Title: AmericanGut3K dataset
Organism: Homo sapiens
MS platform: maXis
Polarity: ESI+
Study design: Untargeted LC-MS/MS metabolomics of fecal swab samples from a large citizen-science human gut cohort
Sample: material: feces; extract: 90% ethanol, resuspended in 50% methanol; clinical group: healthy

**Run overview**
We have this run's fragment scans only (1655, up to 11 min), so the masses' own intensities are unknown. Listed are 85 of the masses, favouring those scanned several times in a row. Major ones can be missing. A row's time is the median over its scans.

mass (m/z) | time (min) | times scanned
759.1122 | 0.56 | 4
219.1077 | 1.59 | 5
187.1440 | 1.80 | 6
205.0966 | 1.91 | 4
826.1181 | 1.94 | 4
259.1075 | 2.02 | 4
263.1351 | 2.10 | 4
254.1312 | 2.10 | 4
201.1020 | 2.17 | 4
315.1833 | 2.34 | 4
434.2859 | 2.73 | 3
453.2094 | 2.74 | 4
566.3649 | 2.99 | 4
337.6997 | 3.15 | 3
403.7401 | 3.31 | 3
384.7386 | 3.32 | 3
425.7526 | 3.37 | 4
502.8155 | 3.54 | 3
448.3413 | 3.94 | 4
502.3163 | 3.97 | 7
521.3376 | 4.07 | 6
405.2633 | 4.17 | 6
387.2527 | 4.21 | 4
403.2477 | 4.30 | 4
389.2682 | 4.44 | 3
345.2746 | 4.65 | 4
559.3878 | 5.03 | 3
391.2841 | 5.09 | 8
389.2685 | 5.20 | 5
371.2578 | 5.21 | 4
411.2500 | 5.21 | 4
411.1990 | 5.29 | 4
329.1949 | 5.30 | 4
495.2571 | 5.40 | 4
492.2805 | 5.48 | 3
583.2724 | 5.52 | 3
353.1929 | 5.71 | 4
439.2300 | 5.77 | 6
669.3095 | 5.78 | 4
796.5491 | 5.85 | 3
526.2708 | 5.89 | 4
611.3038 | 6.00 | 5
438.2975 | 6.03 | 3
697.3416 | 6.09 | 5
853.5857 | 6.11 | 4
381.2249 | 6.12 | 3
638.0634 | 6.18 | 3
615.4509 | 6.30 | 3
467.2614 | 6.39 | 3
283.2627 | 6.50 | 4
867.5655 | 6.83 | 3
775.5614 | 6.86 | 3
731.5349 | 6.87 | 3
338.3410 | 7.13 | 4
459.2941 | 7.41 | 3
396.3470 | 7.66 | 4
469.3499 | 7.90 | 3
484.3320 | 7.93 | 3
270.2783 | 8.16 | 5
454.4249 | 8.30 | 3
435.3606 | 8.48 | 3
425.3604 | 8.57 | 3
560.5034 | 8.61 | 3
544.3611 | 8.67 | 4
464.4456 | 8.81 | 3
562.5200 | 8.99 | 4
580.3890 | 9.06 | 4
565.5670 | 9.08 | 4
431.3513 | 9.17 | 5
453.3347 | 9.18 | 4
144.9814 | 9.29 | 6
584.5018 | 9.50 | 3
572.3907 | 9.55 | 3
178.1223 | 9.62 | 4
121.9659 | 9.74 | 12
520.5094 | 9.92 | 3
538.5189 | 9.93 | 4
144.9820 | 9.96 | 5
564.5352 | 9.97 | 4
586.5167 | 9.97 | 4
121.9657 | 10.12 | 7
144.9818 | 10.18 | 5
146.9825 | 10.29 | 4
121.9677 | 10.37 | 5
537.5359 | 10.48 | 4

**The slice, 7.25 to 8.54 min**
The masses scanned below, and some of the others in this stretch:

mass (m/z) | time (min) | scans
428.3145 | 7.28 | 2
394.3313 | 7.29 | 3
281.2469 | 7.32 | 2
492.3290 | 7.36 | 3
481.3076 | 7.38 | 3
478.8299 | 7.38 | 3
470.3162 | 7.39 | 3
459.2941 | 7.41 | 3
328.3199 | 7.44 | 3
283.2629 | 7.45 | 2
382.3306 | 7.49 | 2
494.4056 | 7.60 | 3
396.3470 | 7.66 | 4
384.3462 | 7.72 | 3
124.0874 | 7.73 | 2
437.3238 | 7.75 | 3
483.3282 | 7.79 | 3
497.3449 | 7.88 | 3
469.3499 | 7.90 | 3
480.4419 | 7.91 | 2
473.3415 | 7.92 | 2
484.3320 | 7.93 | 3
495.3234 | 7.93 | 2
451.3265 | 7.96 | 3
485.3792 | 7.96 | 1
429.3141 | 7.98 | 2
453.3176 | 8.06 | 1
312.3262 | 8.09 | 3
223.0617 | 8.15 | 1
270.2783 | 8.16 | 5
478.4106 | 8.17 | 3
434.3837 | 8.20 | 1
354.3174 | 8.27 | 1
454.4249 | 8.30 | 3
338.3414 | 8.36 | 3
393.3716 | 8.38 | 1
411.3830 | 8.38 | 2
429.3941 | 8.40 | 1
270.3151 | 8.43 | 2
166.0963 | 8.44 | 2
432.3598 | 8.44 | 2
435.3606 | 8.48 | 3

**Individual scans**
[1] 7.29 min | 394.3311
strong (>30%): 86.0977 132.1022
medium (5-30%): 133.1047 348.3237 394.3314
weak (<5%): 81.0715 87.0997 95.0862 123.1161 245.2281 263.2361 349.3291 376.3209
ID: [M+H]+ of FA 18:2 amide of leucine, C24H43NO3; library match, given at the level the spectrum supports. Double-bond position and branching are not determined.
Assigned peaks:
  95.0862 C7H11+
  132.1022 C6H14NO2+
  245.2281 C18H29+
  394.3314 C24H44NO3+ (precursor)

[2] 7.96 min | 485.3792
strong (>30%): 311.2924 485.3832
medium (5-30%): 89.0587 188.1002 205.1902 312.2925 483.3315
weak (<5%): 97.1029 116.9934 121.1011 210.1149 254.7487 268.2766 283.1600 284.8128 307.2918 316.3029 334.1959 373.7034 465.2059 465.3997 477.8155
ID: Ion formula probably C26H54NaO6+. This ion alone may not settle the call.

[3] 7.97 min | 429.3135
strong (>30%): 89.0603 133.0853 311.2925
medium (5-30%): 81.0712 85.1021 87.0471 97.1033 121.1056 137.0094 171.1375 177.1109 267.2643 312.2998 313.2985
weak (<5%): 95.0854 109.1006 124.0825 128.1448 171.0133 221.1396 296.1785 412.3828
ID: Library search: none. No confident formula. By mass alone: 89.0603 C4H9O2+, 85.1021 C6H13+.

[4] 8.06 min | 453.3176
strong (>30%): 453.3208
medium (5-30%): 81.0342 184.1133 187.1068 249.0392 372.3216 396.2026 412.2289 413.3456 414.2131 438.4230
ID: Ion formula probably C24H46NaO6+. This scan alone may not settle the call.

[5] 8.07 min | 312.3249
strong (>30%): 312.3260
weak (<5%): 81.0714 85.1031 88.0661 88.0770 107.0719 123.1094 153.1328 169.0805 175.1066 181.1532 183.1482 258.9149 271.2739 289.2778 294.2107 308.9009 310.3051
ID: Composition C20H42NO+; not identified further. This scan alone may not settle the call.

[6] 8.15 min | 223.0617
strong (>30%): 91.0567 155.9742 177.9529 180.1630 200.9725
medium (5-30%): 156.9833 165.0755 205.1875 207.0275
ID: Reads as inorganic or metal-containing ion.

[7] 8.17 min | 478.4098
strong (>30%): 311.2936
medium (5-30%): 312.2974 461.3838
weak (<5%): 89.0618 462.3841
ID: Composition C26H56NO6+; not identified further. Much of the strong signal is not assigned to this ion.

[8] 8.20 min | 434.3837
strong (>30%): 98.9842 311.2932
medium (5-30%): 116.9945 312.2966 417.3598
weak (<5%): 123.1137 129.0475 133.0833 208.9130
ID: Composition C24H52NO5+; not identified further. Much of the strong signal is not assigned to this ion.

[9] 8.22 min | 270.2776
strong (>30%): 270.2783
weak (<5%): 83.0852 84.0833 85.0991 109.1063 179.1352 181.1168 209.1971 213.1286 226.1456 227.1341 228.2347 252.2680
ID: Composition C17H36NO+; not identified further. This scan alone may not settle the call.

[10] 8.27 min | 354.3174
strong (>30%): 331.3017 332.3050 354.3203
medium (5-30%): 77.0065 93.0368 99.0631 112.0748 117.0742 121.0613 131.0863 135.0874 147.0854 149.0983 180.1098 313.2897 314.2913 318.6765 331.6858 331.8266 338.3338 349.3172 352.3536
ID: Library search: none. No confident formula. By mass alone: 131.0863 C10H11+.

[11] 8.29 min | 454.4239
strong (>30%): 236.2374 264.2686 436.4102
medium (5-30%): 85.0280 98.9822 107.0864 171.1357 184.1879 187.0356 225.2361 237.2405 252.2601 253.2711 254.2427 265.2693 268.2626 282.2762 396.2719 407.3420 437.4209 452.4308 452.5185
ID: Composition C28H56NO3+; not identified further. This scan alone may not settle the call.

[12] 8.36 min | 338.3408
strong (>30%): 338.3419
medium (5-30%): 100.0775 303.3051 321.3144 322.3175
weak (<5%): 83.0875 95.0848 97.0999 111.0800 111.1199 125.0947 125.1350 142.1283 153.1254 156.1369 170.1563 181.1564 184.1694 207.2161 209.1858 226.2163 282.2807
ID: Composition C22H44NO+; not identified further.

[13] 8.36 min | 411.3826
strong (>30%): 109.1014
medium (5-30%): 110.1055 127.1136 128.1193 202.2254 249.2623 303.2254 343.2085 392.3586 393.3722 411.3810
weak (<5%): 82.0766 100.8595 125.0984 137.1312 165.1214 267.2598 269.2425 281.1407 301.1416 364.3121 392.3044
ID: Composition C26H51O3+; not identified further. This scan alone may not settle the call.
Candidates for C26H50O3 [M+H]+, with the chance of each:
  4-(oxolan-2-yl)butan-2-yl octadecanoate, CCCCCCCCCCCCCCCCCC(=O)OC(C)CCC1CCCO1: 0.13
  6-(oxiran-2-yl)hexyl octadecanoate, CCCCCCCCCCCCCCCCCC(=O)OCCCCCCC1CO1: 0.04
  not listed: 0.83
Assigned peaks:
  109.1014 C8H13+
  393.3722 C26H49O2+ loss of H2O
  411.3810 C26H51O3+ (precursor)

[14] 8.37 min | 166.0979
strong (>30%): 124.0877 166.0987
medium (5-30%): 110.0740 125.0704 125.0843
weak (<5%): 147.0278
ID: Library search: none. Candidate ion formulas, none certain: C8H12N3O+ 0.12. Neutral losses: C2H2O to 124.0877.

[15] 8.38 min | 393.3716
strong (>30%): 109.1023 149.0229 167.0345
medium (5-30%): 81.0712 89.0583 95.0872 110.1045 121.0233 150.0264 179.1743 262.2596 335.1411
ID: Ion formula probably C26H49O2+. This scan alone may not settle the call. Much of the strong signal is not assigned to this ion.

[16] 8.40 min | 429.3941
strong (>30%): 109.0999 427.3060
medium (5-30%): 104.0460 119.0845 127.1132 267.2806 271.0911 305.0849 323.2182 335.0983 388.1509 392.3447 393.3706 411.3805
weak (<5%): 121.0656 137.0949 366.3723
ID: Composition C26H53O4+; not identified further. This scan alone may not settle the call.

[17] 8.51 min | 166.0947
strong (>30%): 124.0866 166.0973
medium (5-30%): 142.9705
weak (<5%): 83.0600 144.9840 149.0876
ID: C8H12N3O+; most likely C8H11N3O as [M+H]+. No structure assigned.
Assigned peaks:
  83.0600 C4H7N2+ loss of C4H5NO
  124.0866 C6H10N3+ loss of C2H2O
  166.0973 C8H12N3O+ (precursor)

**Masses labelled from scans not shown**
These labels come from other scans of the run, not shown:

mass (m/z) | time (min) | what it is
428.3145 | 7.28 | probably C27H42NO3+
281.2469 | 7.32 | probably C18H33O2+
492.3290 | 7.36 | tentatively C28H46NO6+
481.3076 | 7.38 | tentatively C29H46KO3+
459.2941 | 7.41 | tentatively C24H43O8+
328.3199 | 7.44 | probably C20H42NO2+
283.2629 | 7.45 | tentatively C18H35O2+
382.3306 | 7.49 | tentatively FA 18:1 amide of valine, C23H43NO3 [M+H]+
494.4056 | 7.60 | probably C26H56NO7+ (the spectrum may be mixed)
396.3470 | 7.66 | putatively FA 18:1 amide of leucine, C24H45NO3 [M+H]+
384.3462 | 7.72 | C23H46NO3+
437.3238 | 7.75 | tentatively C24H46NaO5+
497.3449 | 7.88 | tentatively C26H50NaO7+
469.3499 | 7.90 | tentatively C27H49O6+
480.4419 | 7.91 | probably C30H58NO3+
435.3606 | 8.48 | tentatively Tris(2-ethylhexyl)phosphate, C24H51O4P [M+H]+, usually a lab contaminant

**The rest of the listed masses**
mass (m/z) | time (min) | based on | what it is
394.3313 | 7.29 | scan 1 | putatively FA 18:2 amide of leucine, C24H43NO3 [M+H]+
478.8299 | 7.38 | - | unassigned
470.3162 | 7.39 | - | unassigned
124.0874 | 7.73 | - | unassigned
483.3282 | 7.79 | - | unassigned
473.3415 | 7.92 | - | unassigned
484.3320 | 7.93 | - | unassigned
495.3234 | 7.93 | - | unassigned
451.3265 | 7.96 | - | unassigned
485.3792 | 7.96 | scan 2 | tentatively C26H54NaO6+
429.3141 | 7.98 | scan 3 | unassigned
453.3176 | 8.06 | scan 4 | tentatively C24H46NaO6+
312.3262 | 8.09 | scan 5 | probably C20H42NO+
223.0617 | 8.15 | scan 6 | probably an inorganic or metal-containing ion
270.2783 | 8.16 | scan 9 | probably C17H36NO+
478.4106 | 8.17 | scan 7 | probably C26H56NO6+ (the spectrum may be mixed)
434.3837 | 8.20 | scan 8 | probably C24H52NO5+ (the spectrum may be mixed)
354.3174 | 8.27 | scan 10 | unassigned
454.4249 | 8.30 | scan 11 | probably C28H56NO3+
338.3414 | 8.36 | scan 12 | probably C22H44NO+
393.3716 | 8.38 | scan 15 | tentatively C26H49O2+ (the spectrum may be mixed)
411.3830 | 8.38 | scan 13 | probably C26H51O3+
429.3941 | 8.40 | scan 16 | probably C26H53O4+
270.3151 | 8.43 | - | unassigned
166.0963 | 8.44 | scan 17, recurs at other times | probably C8H11N3O [M+H]+ (perhaps background, or a peak's tail)
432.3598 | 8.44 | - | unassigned